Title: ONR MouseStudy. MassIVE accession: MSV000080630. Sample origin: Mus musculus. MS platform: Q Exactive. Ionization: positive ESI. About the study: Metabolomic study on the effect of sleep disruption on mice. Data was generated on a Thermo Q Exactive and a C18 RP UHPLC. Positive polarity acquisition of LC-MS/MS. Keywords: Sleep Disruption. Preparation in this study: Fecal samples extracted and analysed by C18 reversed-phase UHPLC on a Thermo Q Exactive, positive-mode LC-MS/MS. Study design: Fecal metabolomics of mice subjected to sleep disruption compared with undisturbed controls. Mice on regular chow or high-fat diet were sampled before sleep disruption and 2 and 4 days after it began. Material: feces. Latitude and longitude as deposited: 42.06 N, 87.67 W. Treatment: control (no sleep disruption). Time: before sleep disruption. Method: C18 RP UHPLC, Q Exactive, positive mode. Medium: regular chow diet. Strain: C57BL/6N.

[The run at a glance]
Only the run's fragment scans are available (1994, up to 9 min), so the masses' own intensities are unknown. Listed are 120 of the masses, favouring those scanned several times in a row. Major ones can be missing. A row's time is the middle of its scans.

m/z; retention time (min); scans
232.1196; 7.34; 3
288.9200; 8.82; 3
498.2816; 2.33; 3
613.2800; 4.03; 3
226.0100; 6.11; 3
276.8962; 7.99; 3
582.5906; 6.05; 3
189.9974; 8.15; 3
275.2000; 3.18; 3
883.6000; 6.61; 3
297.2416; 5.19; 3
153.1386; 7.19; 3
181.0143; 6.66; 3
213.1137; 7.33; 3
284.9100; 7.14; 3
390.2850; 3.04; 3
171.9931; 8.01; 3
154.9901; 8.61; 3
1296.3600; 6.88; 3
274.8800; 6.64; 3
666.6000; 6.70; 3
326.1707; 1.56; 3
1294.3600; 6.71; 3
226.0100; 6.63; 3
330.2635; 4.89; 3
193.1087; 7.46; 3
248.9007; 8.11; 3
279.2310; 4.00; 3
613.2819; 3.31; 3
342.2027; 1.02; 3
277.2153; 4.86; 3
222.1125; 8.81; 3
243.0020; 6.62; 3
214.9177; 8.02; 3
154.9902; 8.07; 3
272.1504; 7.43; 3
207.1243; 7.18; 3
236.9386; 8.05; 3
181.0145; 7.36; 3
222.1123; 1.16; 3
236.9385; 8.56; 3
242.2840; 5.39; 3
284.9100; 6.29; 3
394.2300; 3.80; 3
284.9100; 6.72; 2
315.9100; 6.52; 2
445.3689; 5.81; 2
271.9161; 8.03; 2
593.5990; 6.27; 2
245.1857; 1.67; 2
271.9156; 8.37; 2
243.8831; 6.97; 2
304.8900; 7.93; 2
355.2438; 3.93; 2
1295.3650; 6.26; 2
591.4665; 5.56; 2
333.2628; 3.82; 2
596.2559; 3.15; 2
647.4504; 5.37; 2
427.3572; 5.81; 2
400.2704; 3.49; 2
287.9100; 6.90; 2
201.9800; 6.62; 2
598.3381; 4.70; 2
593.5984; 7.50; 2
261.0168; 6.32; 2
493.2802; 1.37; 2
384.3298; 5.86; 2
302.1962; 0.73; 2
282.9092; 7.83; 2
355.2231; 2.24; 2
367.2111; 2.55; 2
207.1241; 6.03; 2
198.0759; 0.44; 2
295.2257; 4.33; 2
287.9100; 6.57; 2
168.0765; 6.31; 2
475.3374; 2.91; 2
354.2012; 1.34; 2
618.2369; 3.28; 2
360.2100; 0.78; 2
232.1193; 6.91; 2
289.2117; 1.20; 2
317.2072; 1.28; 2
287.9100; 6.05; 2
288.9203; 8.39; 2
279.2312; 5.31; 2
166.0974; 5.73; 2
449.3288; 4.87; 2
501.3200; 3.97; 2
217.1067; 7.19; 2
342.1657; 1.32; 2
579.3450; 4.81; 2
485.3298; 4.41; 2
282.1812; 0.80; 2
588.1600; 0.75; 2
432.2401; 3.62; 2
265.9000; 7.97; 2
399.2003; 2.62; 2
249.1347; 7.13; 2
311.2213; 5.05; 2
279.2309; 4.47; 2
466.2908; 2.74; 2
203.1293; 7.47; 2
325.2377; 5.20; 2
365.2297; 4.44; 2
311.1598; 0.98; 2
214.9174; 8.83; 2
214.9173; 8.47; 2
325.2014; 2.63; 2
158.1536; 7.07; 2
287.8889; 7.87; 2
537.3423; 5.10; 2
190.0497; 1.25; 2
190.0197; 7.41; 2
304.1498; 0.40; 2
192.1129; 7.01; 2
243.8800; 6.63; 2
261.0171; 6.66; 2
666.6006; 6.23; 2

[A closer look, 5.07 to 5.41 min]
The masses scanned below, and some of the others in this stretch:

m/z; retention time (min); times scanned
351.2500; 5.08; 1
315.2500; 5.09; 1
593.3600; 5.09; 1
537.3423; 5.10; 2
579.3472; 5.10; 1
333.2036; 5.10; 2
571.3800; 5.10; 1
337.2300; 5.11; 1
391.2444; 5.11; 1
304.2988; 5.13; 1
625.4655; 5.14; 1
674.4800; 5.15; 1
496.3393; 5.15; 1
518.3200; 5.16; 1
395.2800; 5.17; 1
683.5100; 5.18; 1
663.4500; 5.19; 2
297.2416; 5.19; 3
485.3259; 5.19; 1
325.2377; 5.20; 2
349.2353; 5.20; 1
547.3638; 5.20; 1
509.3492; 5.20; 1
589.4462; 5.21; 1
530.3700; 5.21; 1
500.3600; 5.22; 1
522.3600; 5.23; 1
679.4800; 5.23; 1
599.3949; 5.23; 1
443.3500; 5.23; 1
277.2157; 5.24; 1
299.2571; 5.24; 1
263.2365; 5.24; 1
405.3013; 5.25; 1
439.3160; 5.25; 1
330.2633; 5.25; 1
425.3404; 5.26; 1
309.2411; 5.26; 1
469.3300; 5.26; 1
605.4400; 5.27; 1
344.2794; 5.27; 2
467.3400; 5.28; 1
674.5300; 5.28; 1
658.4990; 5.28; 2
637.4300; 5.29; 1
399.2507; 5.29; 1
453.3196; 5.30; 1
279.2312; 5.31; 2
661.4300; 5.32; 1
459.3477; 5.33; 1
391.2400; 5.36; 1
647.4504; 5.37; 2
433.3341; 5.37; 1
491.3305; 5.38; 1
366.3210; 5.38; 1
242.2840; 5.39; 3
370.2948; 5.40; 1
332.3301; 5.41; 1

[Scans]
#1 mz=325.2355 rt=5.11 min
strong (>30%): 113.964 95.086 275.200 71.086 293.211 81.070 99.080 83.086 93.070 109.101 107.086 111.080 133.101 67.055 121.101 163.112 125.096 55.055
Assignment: Ion formula C19H33O4+; adduct and structure open. Estimated probability 0.99.
Annotated peaks: 55.055 C4H7+; 67.055 C5H7+; 71.086 C5H11+; 81.070 C6H9+; 83.086 C6H11+; 93.070 C7H9+; 95.086 C7H11+; 99.080 C6H11O+; 107.086 C8H11+; 109.101 C8H13+; 111.080 C7H11O+; 125.096 C8H13O+; 163.112 C11H15O+ (loss of C8H18O3); 275.200 C18H27O2+; 293.211 C18H29O3+ (loss of CH4O)

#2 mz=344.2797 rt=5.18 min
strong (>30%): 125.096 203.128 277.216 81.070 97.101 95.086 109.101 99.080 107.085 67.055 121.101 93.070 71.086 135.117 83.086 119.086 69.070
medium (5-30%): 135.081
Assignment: C19H38NO4+; most likely C19H34O4 as [M+NH4]+. No structure assigned. Estimated probability 0.86. Class: Fatty Acyls.
Annotated peaks: 67.055 C5H7+; 69.070 C5H9+; 71.086 C5H11+; 81.070 C6H9+; 83.086 C6H11+; 93.070 C7H9+; 95.086 C7H11+; 97.101 C7H13+; 99.080 C6H11O+; 107.085 C8H11+; 109.101 C8H13+; 119.086 C9H11+; 125.096 C8H13O+; 135.081 C9H11O+; 135.117 C10H15+; 203.128 C10H19O4+ (loss of C9H19N); 277.216 C18H29O2+

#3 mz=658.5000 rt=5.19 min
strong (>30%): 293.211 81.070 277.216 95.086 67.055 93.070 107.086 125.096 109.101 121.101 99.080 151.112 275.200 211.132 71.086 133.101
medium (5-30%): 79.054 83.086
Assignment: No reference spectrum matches. Candidate ion formulas, none certain: C40H68NO6+ 0.18. By mass alone: 109.101 C8H13+, 107.086 C8H11+, 95.086 C7H11+, 93.070 C7H9+, 83.086 C6H11+, 81.070 C6H9+, 79.054 C6H7+, 71.086 C5H11+, 67.055 C5H7+.

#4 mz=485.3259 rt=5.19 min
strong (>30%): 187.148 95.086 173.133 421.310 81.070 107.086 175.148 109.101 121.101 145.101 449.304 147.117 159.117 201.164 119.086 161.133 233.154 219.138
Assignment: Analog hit: Asiatic Acid | CC1CCC2(C(=O)O)CCC3(C)C(=CCC4C5(C)CC(O)C(O)C(C)(CO)C5CCC43C)C2C1C | [M+H-H2O]+ | delta +13.9793 | +O -H2. 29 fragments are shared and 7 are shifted. Ion formula C30H45O5+. Reads as CH2 oxidized to a carbonyl. The link is tentative.
Annotated peaks: 81.070 C6H9+; 95.086 C7H11+; 107.086 C8H11+; 109.101 C8H13+; 119.086 C9H11+; 145.101 C11H13+; 147.117 C11H15+; 159.117 C12H15+; 161.133 C12H17+; 173.133 C13H17+; 175.148 C13H19+; 187.148 C14H19+; 201.164 C15H21+; 219.138 C14H19O2+; 233.154 C15H21O2+; 421.310 C29H41O2+ (loss of CH2O2 + H2O); 449.304 C30H41O3+ (loss of 2 H2O)

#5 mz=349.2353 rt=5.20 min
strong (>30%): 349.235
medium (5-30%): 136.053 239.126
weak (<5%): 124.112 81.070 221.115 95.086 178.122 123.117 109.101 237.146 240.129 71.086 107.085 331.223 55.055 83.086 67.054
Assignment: Elutes with scan 2, and the two masses fit one molecule, C19H34O4, as [M+NH4]+ there and [M+Na]+ here. The ion is then C19H34NaO4+.
Annotated peaks: 55.055 C4H7+; 67.054 C5H7+; 71.086 C5H11+; 81.070 C6H9+; 83.086 C6H11+; 95.086 C7H11+; 107.085 C8H11+; 109.101 C8H13+; 123.117 C9H15+; 136.053 C8H8O2+•; 221.115 C11H18NaO3+ (loss of C8H16O); 237.146 C12H22NaO3+ (loss of C7H12O); 239.126 C11H20NaO4+ (loss of C8H14); 331.223 C19H32NaO3+ (loss of H2O); 349.235 C19H34NaO4+ (precursor)

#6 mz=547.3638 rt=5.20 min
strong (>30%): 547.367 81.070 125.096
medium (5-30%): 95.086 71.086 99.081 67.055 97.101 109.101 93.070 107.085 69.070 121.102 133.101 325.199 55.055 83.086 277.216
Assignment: Tentative composition C32H51O7+. Estimated probability 0.53.
Annotated peaks: 55.055 C4H7+; 67.055 C5H7+; 69.070 C5H9+; 71.086 C5H11+; 81.070 C6H9+; 83.086 C6H11+; 93.070 C7H9+; 95.086 C7H11+; 97.101 C7H13+; 99.081 C6H11O+; 107.085 C8H11+; 109.101 C8H13+; 125.096 C8H13O+; 277.216 C18H29O2+; 325.199 C18H29O5+; 547.367 C32H51O7+ (precursor)

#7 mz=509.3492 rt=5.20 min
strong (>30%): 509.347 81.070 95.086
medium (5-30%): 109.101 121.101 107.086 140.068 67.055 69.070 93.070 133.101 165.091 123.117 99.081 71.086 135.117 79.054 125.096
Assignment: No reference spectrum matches. No confident formula. By mass alone: 135.117 C10H15+, 123.117 C9H15+, 109.101 C8H13+, 107.086 C8H11+, 95.086 C7H11+, 93.070 C7H9+, 81.070 C6H9+, 79.054 C6H7+, 71.086 C5H11+, 69.070 C5H9+, 67.055 C5H7+.

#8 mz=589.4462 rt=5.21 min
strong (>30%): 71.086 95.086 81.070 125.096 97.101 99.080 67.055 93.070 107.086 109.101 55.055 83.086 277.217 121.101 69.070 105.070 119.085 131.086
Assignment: Ion formula C36H61O6+; adduct and structure open. Estimated probability 0.99.
Annotated peaks: 55.055 C4H7+; 67.055 C5H7+; 69.070 C5H9+; 71.086 C5H11+; 81.070 C6H9+; 83.086 C6H11+; 93.070 C7H9+; 95.086 C7H11+; 97.101 C7H13+; 99.080 C6H11O+; 105.070 C8H9+; 107.086 C8H11+; 109.101 C8H13+; 119.085 C9H11+; 125.096 C8H13O+; 131.086 C10H11+; 277.217 C18H29O2+

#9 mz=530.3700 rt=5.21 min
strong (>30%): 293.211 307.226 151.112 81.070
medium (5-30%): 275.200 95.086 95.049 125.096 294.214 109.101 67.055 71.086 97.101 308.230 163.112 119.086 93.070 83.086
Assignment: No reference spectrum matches. Candidate ion formulas, none certain: C28H52NO8+ 0.43. By mass alone: 119.086 C9H11+, 109.101 C8H13+, 97.101 C7H13+, 95.086 C7H11+, 93.070 C7H9+, 83.086 C6H11+, 81.070 C6H9+, 71.086 C5H11+, 67.055 C5H7+.

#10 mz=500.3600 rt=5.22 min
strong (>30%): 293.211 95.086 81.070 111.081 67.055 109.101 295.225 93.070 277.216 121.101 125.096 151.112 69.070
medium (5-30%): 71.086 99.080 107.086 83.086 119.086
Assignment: Tentative composition C27H50NO7+. Estimated probability 0.58.
Annotated peaks: 67.055 C5H7+; 69.070 C5H9+; 71.086 C5H11+; 81.070 C6H9+; 83.086 C6H11+; 93.070 C7H9+; 95.086 C7H11+; 99.080 C6H11O+; 107.086 C8H11+; 109.101 C8H13+; 111.081 C7H11O+; 119.086 C9H11+; 125.096 C8H13O+; 151.112 C10H15O+; 277.216 C18H29O2+; 293.211 C18H29O3+; 295.225 C18H31O3+

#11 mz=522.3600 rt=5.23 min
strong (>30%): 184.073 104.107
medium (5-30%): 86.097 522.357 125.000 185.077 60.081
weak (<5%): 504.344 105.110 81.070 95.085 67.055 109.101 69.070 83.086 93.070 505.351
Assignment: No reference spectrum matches. Candidate ion formulas, none certain: C33H48NO4+ 0.10. By mass alone: 104.107 C5H14NO+, 86.097 C5H12N+, 60.081 C3H10N+. Possible markers: 104.107 (choline).

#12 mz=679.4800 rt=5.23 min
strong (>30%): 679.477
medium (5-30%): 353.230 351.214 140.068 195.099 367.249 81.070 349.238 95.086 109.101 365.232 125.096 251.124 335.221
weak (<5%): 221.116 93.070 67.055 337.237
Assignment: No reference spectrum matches. No confident formula. By mass alone: 109.101 C8H13+, 95.086 C7H11+, 93.070 C7H9+, 81.070 C6H9+, 67.055 C5H7+.

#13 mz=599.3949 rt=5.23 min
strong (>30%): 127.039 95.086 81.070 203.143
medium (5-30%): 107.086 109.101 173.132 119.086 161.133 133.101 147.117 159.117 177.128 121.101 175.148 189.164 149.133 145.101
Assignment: C36H55O7+; most likely C36H54O7 as [M+H]+. No structure assigned. Estimated probability 0.72.
Annotated peaks: 81.070 C6H9+; 95.086 C7H11+; 107.086 C8H11+; 109.101 C8H13+; 119.086 C9H11+; 127.039 C6H7O3+; 145.101 C11H13+; 147.117 C11H15+; 149.133 C11H17+; 159.117 C12H15+; 161.133 C12H17+; 173.132 C13H17+; 175.148 C13H19+; 177.128 C12H17O+; 189.164 C14H21+; 203.143 C14H19O+

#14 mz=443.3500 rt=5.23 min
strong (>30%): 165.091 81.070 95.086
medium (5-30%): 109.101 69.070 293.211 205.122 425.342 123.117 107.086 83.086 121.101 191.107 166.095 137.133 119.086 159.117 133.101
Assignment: Ion formula C29H47O3+; adduct and structure open. Estimated probability 0.99. Class: Prenol lipids.
Annotated peaks: 69.070 C5H9+; 81.070 C6H9+; 83.086 C6H11+; 95.086 C7H11+; 107.086 C8H11+; 109.101 C8H13+; 119.086 C9H11+; 123.117 C9H15+; 137.133 C10H17+; 159.117 C12H15+; 165.091 C10H13O2+; 191.107 C12H15O2+; 205.122 C13H17O2+; 293.211 C18H29O3+ (loss of C11H18); 425.342 C29H45O2+ (loss of H2O)

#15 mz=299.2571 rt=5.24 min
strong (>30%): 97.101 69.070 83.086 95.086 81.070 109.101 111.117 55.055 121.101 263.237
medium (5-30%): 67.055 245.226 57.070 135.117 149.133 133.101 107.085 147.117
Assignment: Ion formula C18H35O3+; adduct and structure open. Estimated probability 1.00.
Annotated peaks: 55.055 C4H7+; 57.070 C4H9+; 67.055 C5H7+; 69.070 C5H9+; 81.070 C6H9+; 83.086 C6H11+; 95.086 C7H11+; 97.101 C7H13+; 107.085 C8H11+; 109.101 C8H13+ (loss of C10H22O3); 111.117 C8H15+ (loss of C10H20O3); 135.117 C10H15+; 147.117 C11H15+; 149.133 C11H17+; 245.226 C18H29+ (loss of 3 H2O); 263.237 C18H31O+ (loss of 2 H2O)

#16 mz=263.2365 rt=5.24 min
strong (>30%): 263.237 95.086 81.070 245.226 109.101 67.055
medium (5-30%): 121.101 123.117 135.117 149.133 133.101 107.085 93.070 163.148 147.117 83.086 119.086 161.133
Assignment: Ion formula C18H31O+; adduct and structure open. Estimated probability 1.00. Class: Fatty Acyls.
Annotated peaks: 67.055 C5H7+ (loss of C13H24O); 81.070 C6H9+ (loss of C12H22O); 83.086 C6H11+ (loss of C12H20O); 93.070 C7H9+ (loss of C11H22O); 95.086 C7H11+ (loss of C11H20O); 107.085 C8H11+ (loss of C10H20O); 109.101 C8H13+ (loss of C10H18O); 119.086 C9H11+ (loss of C9H20O); 123.117 C9H15+ (loss of C9H16O); 135.117 C10H15+ (loss of C8H16O); 147.117 C11H15+ (loss of C7H16O); 149.133 C11H17+ (loss of C7H14O); 161.133 C12H17+ (loss of C6H14O); 163.148 C12H19+ (loss of C6H12O); 245.226 C18H29+ (loss of H2O); 263.237 C18H31O+ (precursor)

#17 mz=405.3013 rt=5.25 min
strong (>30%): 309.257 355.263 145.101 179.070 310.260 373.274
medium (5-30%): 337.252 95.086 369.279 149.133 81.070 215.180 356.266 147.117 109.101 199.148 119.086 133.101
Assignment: Tentative: methyl (3alpha)-3-hydroxy-12-oxocholan-24-oate (C25H40O4, [M+H]+), COC(=O)CCC(C)C1CCC2C3CCC4CC(O)CCC4(C)C3CC(=O)C12C, or a close isomer.
Annotated peaks: 81.070 C6H9+; 95.086 C7H11+; 109.101 C8H13+; 119.086 C9H11+; 145.101 C11H13+; 147.117 C11H15+; 149.133 C11H17+; 199.148 C15H19+; 215.180 C16H23+ (loss of C9H18O4); 309.257 C23H33+; 337.252 C24H33O+; 355.263 C24H35O2+; 369.279 C25H37O2+ (loss of 2 H2O); 373.274 C24H37O3+ (loss of CH4O)

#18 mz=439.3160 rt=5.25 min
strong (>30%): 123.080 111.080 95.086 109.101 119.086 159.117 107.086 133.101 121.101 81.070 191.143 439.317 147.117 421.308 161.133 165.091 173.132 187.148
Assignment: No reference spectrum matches. Candidate ion formulas, none certain: C24H43N2O5+ 0.75. If right, neutral C24H42N2O5, [M+H]+. If C24H43N2O5+: assigned ions: 421.308 C24H41N2O4+, 191.143 C13H19O+, 187.148 C14H19+, 173.132 C13H17+, 165.091 C10H13O2+, 161.133 C12H17+, 159.117 C12H15+, 147.117 C11H15+, 123.080 C8H11O+, 119.086 C9H11+, 111.080 C7H11O+, 109.101 C8H13+, 107.086 C8H11+, 95.086 C7H11+, 81.070 C6H9+.

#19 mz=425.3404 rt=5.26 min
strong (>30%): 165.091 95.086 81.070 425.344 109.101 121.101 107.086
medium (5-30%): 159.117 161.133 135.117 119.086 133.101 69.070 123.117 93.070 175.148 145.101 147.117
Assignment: C29H45O2+; most likely C29H44O2 as [M+H]+. No structure assigned. Estimated probability 0.84. Class: Prenol lipids.
Annotated peaks: 69.070 C5H9+; 81.070 C6H9+; 93.070 C7H9+; 95.086 C7H11+; 107.086 C8H11+; 109.101 C8H13+; 119.086 C9H11+; 123.117 C9H15+; 135.117 C10H15+; 145.101 C11H13+; 147.117 C11H15+; 159.117 C12H15+; 161.133 C12H17+; 165.091 C10H13O2+; 175.148 C13H19+; 425.344 C29H45O2+ (precursor)
Possible structures (probability): 0.50 alpha-Tocotrienol, CC(C)=CCCC(C)=CCCC(C)=CCCC1(C)CCc2c(C)c(O)c(C)c(C)c2O1 as [M+H]+; 0.07 C=C(CCC=C(C)CCC=C(C)CCC=C(C)C)CCc1c(C)c(O)c(C)c(C)c1O as [M+H]+; 0.05 CC(C)=CCCC(C)=CCCC(C)=CCCC(C)(O)CCc1c(C)c(O)c(C)c(C)c1O as [M+H-H2O]+; 0.04 C=CC(=C(C)CCC=C(C)CCCC(C)C)C1(C)CCc2c(C)c(O)c(C)c(C)c2O1 as [M+H]+; 0.04 CC(C)=CCCC(C)=CCCC(C)=CCCC(C)(O)CCc1c(C)c(C)c(O)c(O)c1C as [M+H-H2O]+; 0.30 not listed

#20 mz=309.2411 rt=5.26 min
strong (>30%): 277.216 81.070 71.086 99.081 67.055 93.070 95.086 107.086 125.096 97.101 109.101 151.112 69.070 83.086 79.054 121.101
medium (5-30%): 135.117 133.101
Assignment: Comes out with scan 2, and together they fit one molecule, C19H34O4, as [M+NH4]+ there and [M+H-H2O]+ here. The ion is then C19H33O3+.
Annotated peaks: 67.055 C5H7+; 69.070 C5H9+; 71.086 C5H11+; 79.054 C6H7+; 81.070 C6H9+; 83.086 C6H11+; 93.070 C7H9+; 95.086 C7H11+; 97.101 C7H13+; 99.081 C6H11O+; 107.086 C8H11+; 109.101 C8H13+; 125.096 C8H13O+ (loss of C11H20O2); 135.117 C10H15+ (loss of C9H18O3); 151.112 C10H15O+ (loss of C9H18O2); 277.216 C18H29O2+ (loss of CH4O)

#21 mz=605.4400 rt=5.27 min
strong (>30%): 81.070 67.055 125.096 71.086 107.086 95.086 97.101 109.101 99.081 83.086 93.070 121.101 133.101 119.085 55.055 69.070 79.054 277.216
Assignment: Ion formula C36H61O7+; adduct and structure open. Estimated probability 0.93.
Annotated peaks: 55.055 C4H7+; 67.055 C5H7+; 69.070 C5H9+; 71.086 C5H11+; 79.054 C6H7+; 81.070 C6H9+; 83.086 C6H11+; 93.070 C7H9+; 95.086 C7H11+; 97.101 C7H13+; 99.081 C6H11O+; 107.086 C8H11+; 109.101 C8H13+; 119.085 C9H11+; 125.096 C8H13O+; 277.216 C18H29O2+

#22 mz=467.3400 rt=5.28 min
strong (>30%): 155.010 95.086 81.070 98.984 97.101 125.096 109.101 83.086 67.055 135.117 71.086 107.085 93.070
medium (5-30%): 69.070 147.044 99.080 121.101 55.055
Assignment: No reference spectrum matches. No confident formula. By mass alone: 135.117 C10H15+, 109.101 C8H13+, 107.085 C8H11+, 97.101 C7H13+, 95.086 C7H11+, 93.070 C7H9+, 83.086 C6H11+, 81.070 C6H9+, 71.086 C5H11+, 69.070 C5H9+, 67.055 C5H7+, 55.055 C4H7+.

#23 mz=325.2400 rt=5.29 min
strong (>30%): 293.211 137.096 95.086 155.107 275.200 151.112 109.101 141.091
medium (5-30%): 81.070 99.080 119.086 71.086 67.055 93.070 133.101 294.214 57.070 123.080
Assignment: Ion formula C19H33O4+; adduct and structure open. Estimated probability 1.00.
Annotated peaks: 57.070 C4H9+; 67.055 C5H7+; 71.086 C5H11+; 81.070 C6H9+; 93.070 C7H9+; 95.086 C7H11+; 99.080 C6H11O+; 109.101 C8H13+; 119.086 C9H11+; 123.080 C8H11O+; 137.096 C9H13O+ (loss of C10H20O3); 141.091 C8H13O2+ (loss of C11H20O2); 151.112 C10H15O+ (loss of C9H18O3); 155.107 C9H15O2+ (loss of C10H18O2); 275.200 C18H27O2+; 293.211 C18H29O3+ (loss of CH4O)

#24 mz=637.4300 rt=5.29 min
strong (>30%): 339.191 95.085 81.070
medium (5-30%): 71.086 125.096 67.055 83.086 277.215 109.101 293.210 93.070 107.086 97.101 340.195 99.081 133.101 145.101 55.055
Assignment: Tentative composition C36H61O9+. This ion alone may not settle the call. Estimated probability 0.78.
Annotated peaks: 55.055 C4H7+; 67.055 C5H7+; 71.086 C5H11+; 81.070 C6H9+; 83.086 C6H11+; 93.070 C7H9+; 95.085 C7H11+; 97.101 C7H13+; 99.081 C6H11O+; 107.086 C8H11+; 109.101 C8H13+; 125.096 C8H13O+; 145.101 C11H13+; 277.215 C18H29O2+; 293.210 C18H29O3+

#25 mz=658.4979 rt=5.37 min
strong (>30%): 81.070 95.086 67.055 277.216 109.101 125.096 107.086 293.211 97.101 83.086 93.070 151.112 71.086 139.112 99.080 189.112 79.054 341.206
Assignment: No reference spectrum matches. No confident formula. By mass alone: 109.101 C8H13+, 107.086 C8H11+, 97.101 C7H13+, 95.086 C7H11+, 93.070 C7H9+, 83.086 C6H11+, 81.070 C6H9+, 79.054 C6H7+, 71.086 C5H11+, 67.055 C5H7+.

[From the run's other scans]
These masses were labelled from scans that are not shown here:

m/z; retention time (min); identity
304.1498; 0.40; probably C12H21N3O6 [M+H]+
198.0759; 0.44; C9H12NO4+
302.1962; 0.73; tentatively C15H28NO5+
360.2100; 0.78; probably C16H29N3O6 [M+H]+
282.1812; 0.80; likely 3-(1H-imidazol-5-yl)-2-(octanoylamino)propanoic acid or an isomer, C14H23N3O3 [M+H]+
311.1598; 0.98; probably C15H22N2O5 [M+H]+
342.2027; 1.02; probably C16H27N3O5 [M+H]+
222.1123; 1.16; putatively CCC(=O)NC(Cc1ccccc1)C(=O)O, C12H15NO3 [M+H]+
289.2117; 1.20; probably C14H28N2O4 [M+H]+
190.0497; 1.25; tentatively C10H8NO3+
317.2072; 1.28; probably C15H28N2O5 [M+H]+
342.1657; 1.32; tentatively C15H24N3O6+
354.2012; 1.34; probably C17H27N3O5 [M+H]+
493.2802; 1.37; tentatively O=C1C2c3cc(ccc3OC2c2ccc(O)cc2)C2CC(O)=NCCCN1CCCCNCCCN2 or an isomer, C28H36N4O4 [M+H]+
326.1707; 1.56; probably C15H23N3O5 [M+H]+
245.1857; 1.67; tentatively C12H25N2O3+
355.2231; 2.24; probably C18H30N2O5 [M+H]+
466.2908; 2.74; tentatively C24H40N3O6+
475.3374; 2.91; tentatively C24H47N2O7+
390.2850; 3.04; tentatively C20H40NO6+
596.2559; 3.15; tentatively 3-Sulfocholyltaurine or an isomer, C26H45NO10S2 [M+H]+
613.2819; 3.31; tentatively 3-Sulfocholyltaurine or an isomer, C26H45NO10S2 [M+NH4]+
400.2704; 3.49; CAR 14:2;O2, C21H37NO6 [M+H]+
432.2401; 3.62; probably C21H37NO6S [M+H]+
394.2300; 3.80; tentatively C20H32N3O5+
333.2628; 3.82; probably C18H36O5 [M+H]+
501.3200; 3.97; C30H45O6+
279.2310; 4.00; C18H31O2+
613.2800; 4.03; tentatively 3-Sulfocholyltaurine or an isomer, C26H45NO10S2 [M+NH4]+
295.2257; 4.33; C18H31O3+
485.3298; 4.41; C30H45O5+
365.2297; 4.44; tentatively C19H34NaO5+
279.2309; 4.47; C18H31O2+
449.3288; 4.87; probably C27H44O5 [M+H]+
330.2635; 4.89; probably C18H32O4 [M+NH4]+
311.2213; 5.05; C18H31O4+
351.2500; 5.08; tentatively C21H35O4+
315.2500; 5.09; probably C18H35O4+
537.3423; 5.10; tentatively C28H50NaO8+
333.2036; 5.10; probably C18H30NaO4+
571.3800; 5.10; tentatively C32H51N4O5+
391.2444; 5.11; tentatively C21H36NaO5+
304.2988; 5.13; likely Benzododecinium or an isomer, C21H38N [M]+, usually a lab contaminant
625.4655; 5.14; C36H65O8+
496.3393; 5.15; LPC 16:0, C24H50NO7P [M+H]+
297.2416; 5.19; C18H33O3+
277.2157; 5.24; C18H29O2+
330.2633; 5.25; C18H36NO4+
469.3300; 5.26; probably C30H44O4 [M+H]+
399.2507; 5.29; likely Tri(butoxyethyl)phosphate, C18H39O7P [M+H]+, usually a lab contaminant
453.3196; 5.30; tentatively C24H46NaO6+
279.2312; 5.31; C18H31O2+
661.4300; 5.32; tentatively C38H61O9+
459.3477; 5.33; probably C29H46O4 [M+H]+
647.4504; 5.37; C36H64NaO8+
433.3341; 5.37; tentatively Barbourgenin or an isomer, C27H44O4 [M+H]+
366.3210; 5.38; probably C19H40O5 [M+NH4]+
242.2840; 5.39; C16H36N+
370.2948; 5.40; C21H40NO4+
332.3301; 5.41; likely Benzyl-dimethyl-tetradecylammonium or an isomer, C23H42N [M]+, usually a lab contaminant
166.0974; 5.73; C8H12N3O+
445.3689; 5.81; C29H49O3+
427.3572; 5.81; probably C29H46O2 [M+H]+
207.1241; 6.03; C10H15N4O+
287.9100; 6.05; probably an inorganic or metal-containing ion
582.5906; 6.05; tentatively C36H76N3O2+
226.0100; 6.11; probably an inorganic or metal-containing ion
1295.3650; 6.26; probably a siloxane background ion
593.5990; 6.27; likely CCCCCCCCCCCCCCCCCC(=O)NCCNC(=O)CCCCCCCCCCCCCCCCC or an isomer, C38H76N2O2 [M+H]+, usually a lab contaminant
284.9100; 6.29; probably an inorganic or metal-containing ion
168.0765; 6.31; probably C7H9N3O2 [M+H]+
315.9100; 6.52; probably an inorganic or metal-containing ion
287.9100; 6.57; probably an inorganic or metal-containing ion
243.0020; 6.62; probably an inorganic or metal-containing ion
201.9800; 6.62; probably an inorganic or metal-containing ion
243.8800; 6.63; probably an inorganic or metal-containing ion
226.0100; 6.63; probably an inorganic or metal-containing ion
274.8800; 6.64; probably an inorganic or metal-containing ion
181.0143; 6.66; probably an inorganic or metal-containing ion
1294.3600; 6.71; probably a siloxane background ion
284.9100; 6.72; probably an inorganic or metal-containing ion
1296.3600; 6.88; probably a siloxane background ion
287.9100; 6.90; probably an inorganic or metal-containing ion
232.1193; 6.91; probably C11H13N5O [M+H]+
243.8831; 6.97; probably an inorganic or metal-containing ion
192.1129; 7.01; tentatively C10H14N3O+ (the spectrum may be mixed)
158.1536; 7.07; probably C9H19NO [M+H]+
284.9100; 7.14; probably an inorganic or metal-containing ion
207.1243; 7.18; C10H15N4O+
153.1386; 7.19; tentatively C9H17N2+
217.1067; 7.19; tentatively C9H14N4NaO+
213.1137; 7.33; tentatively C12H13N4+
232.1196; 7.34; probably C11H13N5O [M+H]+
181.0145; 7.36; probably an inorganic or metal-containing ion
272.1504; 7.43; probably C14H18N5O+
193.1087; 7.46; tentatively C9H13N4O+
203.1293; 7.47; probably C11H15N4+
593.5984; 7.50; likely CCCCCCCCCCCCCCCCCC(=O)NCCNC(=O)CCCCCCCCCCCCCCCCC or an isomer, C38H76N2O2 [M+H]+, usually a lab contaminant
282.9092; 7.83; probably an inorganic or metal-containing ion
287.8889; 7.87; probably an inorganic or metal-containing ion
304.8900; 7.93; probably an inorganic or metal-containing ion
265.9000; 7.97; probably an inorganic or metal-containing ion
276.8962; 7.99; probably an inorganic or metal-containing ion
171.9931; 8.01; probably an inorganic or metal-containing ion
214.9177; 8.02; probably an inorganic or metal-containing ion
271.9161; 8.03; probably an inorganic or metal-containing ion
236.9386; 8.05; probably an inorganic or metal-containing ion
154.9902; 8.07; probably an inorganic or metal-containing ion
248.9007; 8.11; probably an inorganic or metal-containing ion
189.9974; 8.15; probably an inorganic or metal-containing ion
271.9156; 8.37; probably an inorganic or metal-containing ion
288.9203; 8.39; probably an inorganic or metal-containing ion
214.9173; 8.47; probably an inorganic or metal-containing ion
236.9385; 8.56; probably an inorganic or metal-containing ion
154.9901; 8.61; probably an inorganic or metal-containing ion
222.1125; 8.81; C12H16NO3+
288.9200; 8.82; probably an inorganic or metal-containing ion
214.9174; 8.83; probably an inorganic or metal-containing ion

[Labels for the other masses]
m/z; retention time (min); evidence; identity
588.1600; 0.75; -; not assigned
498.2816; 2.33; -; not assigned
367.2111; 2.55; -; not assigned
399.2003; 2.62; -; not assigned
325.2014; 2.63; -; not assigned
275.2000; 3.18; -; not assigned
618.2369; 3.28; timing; probably [M+Na]+ of the molecule that gives 613.2819 (tentatively 3-Sulfocholyltaurine or an isomer)
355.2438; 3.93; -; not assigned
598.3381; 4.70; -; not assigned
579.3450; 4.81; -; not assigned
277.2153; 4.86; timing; probably [M+H-2H2O]+ of the molecule that gives 330.2635 (C18H32O4)
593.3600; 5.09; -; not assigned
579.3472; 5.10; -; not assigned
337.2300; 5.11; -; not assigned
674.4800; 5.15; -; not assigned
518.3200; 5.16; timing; probably [M+Na]+ of the molecule that gives 496.3393 (LPC 16:0)
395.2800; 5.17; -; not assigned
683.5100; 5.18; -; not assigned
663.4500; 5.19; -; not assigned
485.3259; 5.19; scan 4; C30H45O5+
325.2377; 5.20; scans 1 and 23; C19H33O4+
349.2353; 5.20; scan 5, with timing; probably [M+Na]+ of the molecule that gives 344.2794 (C19H34O4)
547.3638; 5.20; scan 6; tentatively C32H51O7+
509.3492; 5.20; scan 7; not assigned
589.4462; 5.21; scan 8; C36H61O6+
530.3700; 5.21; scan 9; not assigned
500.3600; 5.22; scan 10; tentatively C27H50NO7+
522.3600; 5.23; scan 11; not assigned
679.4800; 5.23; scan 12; not assigned
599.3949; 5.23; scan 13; probably C36H54O7 [M+H]+
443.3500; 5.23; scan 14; C29H47O3+
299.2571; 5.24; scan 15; C18H35O3+
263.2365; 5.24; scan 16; C18H31O+
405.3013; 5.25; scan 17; tentatively methyl (3alpha)-3-hydroxy-12-oxocholan-24-oate or an isomer, C25H40O4 [M+H]+
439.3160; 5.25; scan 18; not assigned
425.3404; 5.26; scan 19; probably C29H44O2 [M+H]+
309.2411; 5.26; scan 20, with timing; probably [M+H-H2O]+ of the molecule that gives 344.2794 (C19H34O4)
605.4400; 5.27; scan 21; C36H61O7+
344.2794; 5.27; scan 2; probably C19H34O4 [M+NH4]+
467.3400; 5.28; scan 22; not assigned
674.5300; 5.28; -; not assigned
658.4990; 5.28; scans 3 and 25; not assigned
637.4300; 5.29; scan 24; tentatively C36H61O9+
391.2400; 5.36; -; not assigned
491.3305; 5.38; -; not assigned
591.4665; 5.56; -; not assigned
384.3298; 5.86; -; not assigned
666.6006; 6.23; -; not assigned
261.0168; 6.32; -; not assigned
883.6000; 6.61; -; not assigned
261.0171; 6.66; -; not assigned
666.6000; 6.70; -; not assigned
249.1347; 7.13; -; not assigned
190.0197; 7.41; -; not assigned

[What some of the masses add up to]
- At 3.31 min, 2 masses probably come from one molecule, tentatively 3-Sulfocholyltaurine or an isomer (C26H45NO10S2): 613.2819 [M+NH4]+ and 618.2369 [M+Na]+.
- At 4.89 min, 2 masses probably come from one molecule, C18H32O4: 330.2635 [M+NH4]+ and 277.2153 [M+H-2H2O]+.
- At 5.15 min, 2 masses probably come from one molecule, LPC 16:0 (C24H50NO7P): 496.3393 [M+H]+ and 518.3200 [M+Na]+.
- At 5.27 min, 3 masses probably come from one molecule, C19H34O4: 344.2794 [M+NH4]+, 349.2353 [M+Na]+ and 309.2411 [M+H-H2O]+.